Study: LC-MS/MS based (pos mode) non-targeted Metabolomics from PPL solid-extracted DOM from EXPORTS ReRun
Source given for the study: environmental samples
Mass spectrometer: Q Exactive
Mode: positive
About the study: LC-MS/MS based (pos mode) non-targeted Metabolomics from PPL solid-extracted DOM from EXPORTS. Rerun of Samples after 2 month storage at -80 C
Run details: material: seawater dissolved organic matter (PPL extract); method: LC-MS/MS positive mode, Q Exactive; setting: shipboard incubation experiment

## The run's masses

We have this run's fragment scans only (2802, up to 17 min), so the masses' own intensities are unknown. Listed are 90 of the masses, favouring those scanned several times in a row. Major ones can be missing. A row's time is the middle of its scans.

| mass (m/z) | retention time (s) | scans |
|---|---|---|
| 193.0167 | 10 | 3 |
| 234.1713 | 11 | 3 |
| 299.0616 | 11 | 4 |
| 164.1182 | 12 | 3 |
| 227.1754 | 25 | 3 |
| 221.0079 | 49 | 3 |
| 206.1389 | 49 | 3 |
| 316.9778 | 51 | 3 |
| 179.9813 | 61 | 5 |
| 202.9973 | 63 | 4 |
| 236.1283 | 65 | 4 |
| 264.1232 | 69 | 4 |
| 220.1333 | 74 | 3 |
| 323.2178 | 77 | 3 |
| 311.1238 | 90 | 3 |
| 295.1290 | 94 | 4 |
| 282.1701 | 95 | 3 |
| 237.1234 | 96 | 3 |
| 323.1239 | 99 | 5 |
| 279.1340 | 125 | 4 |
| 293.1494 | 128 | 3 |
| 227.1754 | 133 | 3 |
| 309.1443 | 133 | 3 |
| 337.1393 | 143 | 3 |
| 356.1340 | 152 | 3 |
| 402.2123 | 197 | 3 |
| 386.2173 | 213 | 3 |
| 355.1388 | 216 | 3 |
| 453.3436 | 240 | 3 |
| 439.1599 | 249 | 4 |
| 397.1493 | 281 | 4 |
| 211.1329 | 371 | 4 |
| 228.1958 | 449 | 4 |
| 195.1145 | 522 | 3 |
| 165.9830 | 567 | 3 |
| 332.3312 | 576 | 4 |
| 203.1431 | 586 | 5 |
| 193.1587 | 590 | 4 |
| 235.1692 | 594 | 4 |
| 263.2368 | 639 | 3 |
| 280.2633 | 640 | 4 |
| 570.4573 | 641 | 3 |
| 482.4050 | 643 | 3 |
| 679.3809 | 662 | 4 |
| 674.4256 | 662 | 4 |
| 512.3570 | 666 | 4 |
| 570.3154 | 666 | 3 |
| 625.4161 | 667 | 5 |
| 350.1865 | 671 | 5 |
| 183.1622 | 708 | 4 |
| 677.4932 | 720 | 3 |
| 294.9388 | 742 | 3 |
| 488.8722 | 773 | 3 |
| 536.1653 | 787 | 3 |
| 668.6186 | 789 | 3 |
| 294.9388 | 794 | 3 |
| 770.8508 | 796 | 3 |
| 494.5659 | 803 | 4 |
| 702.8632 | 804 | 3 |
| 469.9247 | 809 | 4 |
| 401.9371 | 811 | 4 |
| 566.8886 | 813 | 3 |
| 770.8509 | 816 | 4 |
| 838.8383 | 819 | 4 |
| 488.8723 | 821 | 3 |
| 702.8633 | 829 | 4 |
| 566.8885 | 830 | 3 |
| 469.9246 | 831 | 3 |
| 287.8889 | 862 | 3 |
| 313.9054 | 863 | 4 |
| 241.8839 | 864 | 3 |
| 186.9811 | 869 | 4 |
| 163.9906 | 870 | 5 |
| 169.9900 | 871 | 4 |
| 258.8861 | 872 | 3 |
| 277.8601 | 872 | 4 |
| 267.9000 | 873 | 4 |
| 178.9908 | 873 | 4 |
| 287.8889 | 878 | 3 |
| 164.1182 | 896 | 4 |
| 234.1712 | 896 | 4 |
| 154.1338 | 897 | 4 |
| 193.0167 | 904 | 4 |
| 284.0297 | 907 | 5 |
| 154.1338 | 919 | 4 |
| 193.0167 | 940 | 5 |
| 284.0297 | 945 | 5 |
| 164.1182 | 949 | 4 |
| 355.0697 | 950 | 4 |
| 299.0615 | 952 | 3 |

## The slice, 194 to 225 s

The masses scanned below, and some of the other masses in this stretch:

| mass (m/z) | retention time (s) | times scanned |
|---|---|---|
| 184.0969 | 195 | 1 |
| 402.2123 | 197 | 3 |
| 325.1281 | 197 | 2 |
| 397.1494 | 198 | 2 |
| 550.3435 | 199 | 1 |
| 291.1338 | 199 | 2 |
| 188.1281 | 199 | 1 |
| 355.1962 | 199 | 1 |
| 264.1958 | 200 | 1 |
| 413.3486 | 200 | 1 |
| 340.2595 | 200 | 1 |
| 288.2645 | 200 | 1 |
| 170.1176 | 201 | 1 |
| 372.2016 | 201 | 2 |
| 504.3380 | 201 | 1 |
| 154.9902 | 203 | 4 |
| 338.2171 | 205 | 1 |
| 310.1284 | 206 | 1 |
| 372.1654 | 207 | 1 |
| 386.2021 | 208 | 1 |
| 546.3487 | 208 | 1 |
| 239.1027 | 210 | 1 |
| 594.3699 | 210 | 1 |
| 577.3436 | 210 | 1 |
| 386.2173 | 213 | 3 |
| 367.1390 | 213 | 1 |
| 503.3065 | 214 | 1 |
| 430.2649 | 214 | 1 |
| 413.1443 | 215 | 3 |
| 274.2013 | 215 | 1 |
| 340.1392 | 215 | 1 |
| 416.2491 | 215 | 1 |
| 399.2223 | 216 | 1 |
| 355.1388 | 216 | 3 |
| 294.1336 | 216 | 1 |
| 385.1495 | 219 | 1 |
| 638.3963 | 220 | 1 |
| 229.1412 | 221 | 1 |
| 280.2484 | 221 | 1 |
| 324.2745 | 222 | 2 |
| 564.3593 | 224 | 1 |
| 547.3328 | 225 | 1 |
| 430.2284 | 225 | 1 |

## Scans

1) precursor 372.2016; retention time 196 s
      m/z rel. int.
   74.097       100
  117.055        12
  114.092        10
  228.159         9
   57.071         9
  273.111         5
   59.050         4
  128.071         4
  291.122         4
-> Tentative composition C18H30NO7+.
Fragment ions: 57.071 = C4H9+ | 59.050 = C3H7O+ | 74.097 = C4H12N+ | 114.092 = C6H12NO+ | 117.055 = C5H9O3+ | 128.071 = C6H10NO2+

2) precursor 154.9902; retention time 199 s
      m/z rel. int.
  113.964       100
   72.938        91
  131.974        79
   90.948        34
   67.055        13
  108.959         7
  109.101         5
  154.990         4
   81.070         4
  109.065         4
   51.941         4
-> Likely inorganic or metal-containing ion.

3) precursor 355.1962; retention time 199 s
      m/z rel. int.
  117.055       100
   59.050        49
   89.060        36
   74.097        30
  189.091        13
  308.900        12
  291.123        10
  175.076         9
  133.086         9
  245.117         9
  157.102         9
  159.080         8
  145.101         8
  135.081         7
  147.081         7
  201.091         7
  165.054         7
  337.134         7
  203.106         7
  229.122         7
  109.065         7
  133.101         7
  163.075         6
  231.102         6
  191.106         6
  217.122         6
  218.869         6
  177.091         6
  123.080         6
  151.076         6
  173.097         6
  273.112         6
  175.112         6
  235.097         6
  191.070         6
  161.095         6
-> Tentatively COC(=O)COCCOCCOCCOCCOCCOCCO or a related isomer (C15H30O9, [M+H]+).
Fragment ions: 59.050 = C3H7O+ | 89.060 = C4H9O2+ | 109.065 = C7H9O+ | 117.055 = C5H9O3+ | 123.080 = C8H11O+ | 133.086 = C6H13O3+ | 133.101 = C10H13+ | 135.081 = C9H11O+ | 145.101 = C11H13+ | 147.081 = C10H11O+ | 151.076 = C9H11O2+ | 157.102 = C12H13+ | 159.080 = C11H11O+ | 163.075 = C10H11O2+ | 173.097 = C12H13O+ | 175.076 = C11H11O2+ | 175.112 = C12H15O+ | 177.091 = C11H13O2+ | 189.091 = C12H13O2+ | 191.070 = C11H11O3+ | 191.106 = C12H15O2+
Structure candidates for C15H30O9 [M+H]+, most likely first: 0.41 COC(=O)COCCOCCOCCOCCOCCOCCO | 0.06 O=C(O)CCOCCOCCOCCOCCOCCOCCO | 0.53 not listed

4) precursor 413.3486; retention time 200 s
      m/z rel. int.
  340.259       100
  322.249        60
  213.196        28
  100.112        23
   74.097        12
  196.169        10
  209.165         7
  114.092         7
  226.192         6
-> Tentative composition C22H45N4O3+.
Fragment ions: 74.097 = C4H12N+ | 100.112 = C6H14N+ | 114.092 = C6H12NO+ | 196.169 = C12H22NO+ | 209.165 = C12H21N2O+ | 213.196 = C12H25N2O+ | 226.192 = C12H24N3O+ | 340.259 = C18H34N3O3+

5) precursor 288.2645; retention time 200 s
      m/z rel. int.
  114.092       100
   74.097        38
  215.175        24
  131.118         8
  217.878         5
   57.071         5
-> Candidate ion formulas, none certain: C15H34N3O2+, score 0.78. If right, neutral C15H33N3O2, [M+H]+. Under C15H34N3O2+: peaks explained: 215.175 C11H23N2O2+, 131.118 C6H15N2O+, 114.092 C6H12NO+, 74.097 C4H12N+, 57.071 C4H9+.

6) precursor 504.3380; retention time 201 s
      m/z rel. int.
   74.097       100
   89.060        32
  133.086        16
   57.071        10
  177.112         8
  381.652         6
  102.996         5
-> Ion formula C22H50NO11+; adduct and structure open. Likely class: Organooxygen compounds. A better scan would help confirm this.
Fragment ions: 57.071 = C4H9+ | 89.060 = C4H9O2+ | 133.086 = C6H13O3+ | 177.112 = C8H17O4+

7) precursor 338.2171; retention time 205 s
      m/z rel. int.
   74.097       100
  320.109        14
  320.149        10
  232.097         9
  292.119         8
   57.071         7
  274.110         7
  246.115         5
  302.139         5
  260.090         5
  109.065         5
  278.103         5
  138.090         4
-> Candidate ion formulas, none certain: C15H32NO7+, score 0.28. Fragments with one fitting formula: 74.097 C4H12N+.

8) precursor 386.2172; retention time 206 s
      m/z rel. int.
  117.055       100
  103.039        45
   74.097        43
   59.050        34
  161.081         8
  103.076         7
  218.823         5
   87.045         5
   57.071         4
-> Tentative composition C19H32NO7+. A better scan would help confirm this.
Fragment ions: 57.071 = C4H9+ | 59.050 = C3H7O+ | 87.045 = C4H7O2+ | 103.039 = C4H7O3+ | 103.076 = C5H11O2+ | 117.055 = C5H9O3+ | 161.081 = C7H13O4+

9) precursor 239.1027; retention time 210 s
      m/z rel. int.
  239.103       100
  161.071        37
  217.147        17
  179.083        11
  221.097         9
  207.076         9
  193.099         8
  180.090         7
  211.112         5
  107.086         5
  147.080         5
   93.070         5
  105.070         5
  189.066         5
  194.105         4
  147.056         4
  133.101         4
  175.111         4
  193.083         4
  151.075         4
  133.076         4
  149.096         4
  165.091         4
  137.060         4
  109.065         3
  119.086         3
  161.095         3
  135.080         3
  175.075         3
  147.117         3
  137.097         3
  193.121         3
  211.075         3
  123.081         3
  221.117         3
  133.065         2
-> C11H15N2O4+; most likely C11H14N2O4 as [M+H]+. No structure assigned.
Fragment ions: 93.070 = C7H9+ | 105.070 = C8H9+ | 107.086 = C8H11+ | 109.065 = C7H9O+ | 119.086 = C9H11+ | 123.081 = C8H11O+ | 133.065 = C9H9O+ | 133.076 = C8H9N2+ | 133.101 = C10H13+ | 135.080 = C9H11O+ | 137.060 = C8H9O2+ | 137.097 = C9H13O+ | 147.056 = C8H7N2O+ | 147.080 = C10H11O+ | 149.096 = C10H13O+ | 151.075 = C9H11O2+ | 161.071 = C9H9N2O+ | 165.091 = C10H13O2+ | 180.090 = C9H12N2O2+• | 189.066 = C10H9N2O2+ | 194.105 = C10H14N2O2+• | 207.076 = C10H11N2O3+ | 239.103 = precursor
Structure candidates for C11H14N2O4 [M+H]+, most likely first: 0.27 3-[5-(3-methoxy-3-oxopropyl)pyrazin-2-yl]propanoic acid, COC(=O)CCc1cnc(CCC(=O)O)cn1 | 0.73 not listed

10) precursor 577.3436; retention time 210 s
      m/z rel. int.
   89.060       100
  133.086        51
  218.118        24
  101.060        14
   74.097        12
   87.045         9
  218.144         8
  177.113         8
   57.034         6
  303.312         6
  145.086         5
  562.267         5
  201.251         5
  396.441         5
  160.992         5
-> C25H53O14+; most likely C25H52O14 as [M+H]+. No structure assigned.
Fragment ions: 57.034 = C3H5O+ | 87.045 = C4H7O2+ | 89.060 = C4H9O2+ | 101.060 = C5H9O2+ | 133.086 = C6H13O3+ | 145.086 = C7H13O3+ | 177.113 = C8H17O4+

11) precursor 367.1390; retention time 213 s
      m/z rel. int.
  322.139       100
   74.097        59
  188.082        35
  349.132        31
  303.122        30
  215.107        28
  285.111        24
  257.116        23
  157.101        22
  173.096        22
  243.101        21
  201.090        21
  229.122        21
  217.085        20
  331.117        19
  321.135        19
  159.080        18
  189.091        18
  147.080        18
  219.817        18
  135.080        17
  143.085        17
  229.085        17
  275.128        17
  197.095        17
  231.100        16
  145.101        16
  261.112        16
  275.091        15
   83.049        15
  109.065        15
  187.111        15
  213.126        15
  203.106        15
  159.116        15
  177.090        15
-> C18H23O8+; most likely C18H22O8 as [M+H]+. No structure assigned.

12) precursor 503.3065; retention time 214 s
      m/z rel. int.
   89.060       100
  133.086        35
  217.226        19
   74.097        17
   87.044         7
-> [M+H]+ of C22H46O12, probably undecaethylene glycol, OCCOCCOCCOCCOCCOCCOCCOCCOCCOCCOCCO.
Fragment ions: 87.044 = C4H7O2+ | 89.060 = C4H9O2+ | 133.086 = C6H13O3+
Structure candidates for C22H46O12 [M+H]+, most likely first: 0.84 undecaethylene glycol, OCCOCCOCCOCCOCCOCCOCCOCCOCCOCCOCCO | 0.16 not listed

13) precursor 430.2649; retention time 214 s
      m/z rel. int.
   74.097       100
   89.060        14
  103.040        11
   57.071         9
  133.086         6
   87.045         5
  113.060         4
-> Tentative composition C18H40NO10+.
Fragment ions: 57.071 = C4H9+ | 87.045 = C4H7O2+ | 89.060 = C4H9O2+ | 103.040 = C4H7O3+ | 113.060 = C6H9O2+ | 133.086 = C6H13O3+

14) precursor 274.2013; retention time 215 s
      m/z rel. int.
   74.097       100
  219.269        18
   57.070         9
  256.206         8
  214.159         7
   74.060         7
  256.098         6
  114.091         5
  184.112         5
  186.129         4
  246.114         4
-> Ion formula C14H28NO4+; adduct and structure open. A better scan would help confirm this.
Fragment ions: 57.070 = C4H9+ | 74.060 = C3H8NO+ | 74.097 = C4H12N+ | 114.091 = C6H12NO+ | 186.129 = C13H16N+

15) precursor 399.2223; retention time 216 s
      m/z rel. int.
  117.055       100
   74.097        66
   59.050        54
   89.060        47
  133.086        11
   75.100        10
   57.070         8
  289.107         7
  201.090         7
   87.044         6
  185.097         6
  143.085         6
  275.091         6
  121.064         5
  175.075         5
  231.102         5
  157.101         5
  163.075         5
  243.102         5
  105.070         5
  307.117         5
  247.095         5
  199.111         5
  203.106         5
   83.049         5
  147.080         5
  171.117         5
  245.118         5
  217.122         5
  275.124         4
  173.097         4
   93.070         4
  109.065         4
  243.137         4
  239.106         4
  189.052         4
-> C17H35O10+; most likely C17H34O10 as [M+H]+. No structure assigned.
Fragment ions: 57.070 = C4H9+ | 59.050 = C3H7O+ | 83.049 = C5H7O+ | 87.044 = C4H7O2+ | 89.060 = C4H9O2+ | 93.070 = C7H9+ | 105.070 = C8H9+ | 109.065 = C7H9O+ | 117.055 = C5H9O3+ | 121.064 = C8H9O+ | 133.086 = C6H13O3+ | 143.085 = C11H11+ | 147.080 = C10H11O+ | 157.101 = C12H13+ | 163.075 = C10H11O2+ | 171.117 = C13H15+ | 173.097 = C12H13O+ | 175.075 = C11H11O2+ | 185.097 = C13H13O+ | 199.111 = C14H15O+ | 217.122 = C14H17O2+
Structure candidates for C17H34O10 [M+H]+, most likely first: 0.37 COC(=O)COCCOCCOCCOCCOCCOCCOCCO | 0.08 O=C(O)CCOCCOCCOCCOCCOCCOCCOCCO | 0.55 not listed

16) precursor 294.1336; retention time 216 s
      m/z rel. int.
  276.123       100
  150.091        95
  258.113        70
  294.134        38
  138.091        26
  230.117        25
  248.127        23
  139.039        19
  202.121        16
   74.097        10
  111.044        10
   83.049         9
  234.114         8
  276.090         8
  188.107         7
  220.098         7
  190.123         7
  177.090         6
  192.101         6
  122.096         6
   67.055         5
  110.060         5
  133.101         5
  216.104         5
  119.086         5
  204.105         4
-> C15H20NO5+; most likely C15H19NO5 as [M+H]+. No structure assigned.
Fragment ions: 67.055 = C5H7+ | 74.097 = C4H12N+ | 83.049 = C5H7O+ | 110.060 = C6H8NO+ | 111.044 = C6H7O2+ | 119.086 = C9H11+ | 122.096 = C8H12N+ | 133.101 = C10H13+ | 138.091 = C8H12NO+ | 139.039 = C7H7O3+ | 150.091 = C9H12NO+ | 188.107 = C12H14NO+ | 190.123 = C12H16NO+ | 220.098 = C12H14NO3+ | 234.114 = C13H16NO3+ | 258.113 = C15H16NO3+ | 276.123 = C15H18NO4+ | 294.134 = precursor

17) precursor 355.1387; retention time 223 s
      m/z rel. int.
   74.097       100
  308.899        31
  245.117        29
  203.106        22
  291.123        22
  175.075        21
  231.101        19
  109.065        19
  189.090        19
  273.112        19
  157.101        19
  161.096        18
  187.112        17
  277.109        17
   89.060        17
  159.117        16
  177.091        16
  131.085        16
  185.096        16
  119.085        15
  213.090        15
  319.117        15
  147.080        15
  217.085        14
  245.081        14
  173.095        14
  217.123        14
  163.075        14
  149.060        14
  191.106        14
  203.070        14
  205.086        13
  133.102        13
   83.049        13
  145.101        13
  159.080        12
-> C17H23O8+; most likely C17H22O8 as [M+H]+. No structure assigned.
Fragment ions: 83.049 = C5H7O+ | 89.060 = C4H9O2+ | 109.065 = C7H9O+ | 119.085 = C9H11+ | 131.085 = C10H11+ | 133.102 = C10H13+ | 145.101 = C11H13+ | 147.080 = C10H11O+ | 149.060 = C9H9O2+ | 157.101 = C12H13+ | 159.080 = C11H11O+ | 159.117 = C12H15+ | 161.096 = C11H13O+ | 163.075 = C10H11O2+ | 175.075 = C11H11O2+ | 177.091 = C11H13O2+ | 185.096 = C13H13O+ | 187.112 = C13H15O+ | 203.070 = C12H11O3+ | 205.086 = C12H13O3+ | 217.123 = C14H17O2+ | 245.081 = C14H13O4+ | 245.117 = C15H17O3+ | 273.112 = C16H17O4+ | 291.123 = C16H19O5+

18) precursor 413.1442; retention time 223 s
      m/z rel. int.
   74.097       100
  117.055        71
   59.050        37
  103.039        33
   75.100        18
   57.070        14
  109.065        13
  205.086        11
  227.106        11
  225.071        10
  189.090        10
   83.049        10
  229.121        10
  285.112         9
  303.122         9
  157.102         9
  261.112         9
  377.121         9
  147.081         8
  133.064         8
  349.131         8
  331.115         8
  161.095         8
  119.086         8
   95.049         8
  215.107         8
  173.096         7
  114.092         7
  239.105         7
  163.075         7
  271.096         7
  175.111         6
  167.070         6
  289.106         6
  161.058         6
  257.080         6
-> Tentative composition C19H25O10+.
Fragment ions: 57.070 = C4H9+ | 59.050 = C3H7O+ | 83.049 = C5H7O+ | 95.049 = C6H7O+ | 103.039 = C4H7O3+ | 109.065 = C7H9O+ | 117.055 = C5H9O3+ | 119.086 = C9H11+ | 133.064 = C9H9O+ | 147.081 = C10H11O+ | 157.102 = C12H13+ | 163.075 = C10H11O2+ | 173.096 = C12H13O+ | 175.111 = C12H15O+ | 205.086 = C12H13O3+ | 215.107 = C14H15O2+ | 227.106 = C15H15O2+ | 285.112 = C17H17O4+

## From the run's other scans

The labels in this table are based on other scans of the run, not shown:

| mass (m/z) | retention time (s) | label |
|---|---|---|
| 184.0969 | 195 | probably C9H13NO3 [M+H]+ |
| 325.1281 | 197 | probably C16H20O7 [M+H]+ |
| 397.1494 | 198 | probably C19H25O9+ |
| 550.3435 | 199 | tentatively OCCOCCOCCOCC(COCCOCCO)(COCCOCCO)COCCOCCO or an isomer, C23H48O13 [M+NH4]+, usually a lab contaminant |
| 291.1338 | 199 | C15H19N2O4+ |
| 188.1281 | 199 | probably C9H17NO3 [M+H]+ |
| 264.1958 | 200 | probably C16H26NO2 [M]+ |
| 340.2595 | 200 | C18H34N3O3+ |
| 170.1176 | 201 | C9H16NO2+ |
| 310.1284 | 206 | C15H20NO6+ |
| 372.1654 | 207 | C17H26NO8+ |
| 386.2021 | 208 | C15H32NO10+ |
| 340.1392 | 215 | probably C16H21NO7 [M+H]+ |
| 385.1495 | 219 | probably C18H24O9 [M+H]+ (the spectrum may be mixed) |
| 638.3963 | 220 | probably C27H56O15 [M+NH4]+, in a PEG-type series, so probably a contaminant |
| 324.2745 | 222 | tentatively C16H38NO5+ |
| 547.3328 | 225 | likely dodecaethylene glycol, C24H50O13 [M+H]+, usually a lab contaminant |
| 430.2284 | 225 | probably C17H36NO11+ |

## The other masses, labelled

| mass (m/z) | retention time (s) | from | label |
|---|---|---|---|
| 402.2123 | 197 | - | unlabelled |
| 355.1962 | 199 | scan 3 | tentatively COC(=O)COCCOCCOCCOCCOCCOCCO or an isomer, C15H30O9 [M+H]+, usually a lab contaminant |
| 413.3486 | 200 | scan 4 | tentatively C22H45N4O3+ |
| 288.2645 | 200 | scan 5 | unlabelled |
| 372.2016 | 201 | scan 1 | tentatively C18H30NO7+ |
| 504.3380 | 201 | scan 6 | probably C22H50NO11+, in a PEG-type series, so probably a contaminant |
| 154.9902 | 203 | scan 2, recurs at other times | probably an inorganic or metal-containing ion (perhaps background, or a peak's tail) |
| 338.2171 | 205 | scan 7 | unlabelled |
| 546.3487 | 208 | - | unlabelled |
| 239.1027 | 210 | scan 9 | probably C11H14N2O4 [M+H]+ |
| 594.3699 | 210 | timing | probably [M+NH4]+ of the molecule that gives 577.3436 (C25H52O14) |
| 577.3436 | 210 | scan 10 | probably C25H52O14 [M+H]+ |
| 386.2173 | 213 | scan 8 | tentatively C19H32NO7+ |
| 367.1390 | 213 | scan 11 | probably C18H22O8 [M+H]+ |
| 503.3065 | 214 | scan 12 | likely undecaethylene glycol, C22H46O12 [M+H]+, usually a lab contaminant |
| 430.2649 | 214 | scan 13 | tentatively C18H40NO10+ |
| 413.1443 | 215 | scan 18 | tentatively C19H25O10+ |
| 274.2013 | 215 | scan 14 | probably C14H28NO4+ |
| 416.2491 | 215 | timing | probably [M+NH4]+ of the molecule that gives 399.2223 (C17H34O10), in a PEG-type series, so probably a contaminant |
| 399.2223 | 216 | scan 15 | probably C17H34O10 [M+H]+, in a PEG-type series, so probably a contaminant |
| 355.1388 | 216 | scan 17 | probably C17H22O8 [M+H]+ |
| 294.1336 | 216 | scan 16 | probably C15H19NO5 [M+H]+ |
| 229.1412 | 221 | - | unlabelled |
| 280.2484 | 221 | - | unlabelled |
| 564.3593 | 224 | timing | probably [M+NH4]+ of the molecule that gives 547.3328 (likely dodecaethylene glycol), usually a lab contaminant |

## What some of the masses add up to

- At 210 s, 2 masses probably come from one molecule, C25H52O14: 577.3436 [M+H]+ and 594.3699 [M+NH4]+.
- At 216 s, 2 masses probably come from one molecule, C17H34O10, in a PEG-type series, so probably a contaminant: 399.2223 [M+H]+ and 416.2491 [M+NH4]+.
- At 225 s, 2 masses probably come from one molecule, likely dodecaethylene glycol (C24H50O13), usually a lab contaminant: 547.3328 [M+H]+ and 564.3593 [M+NH4]+.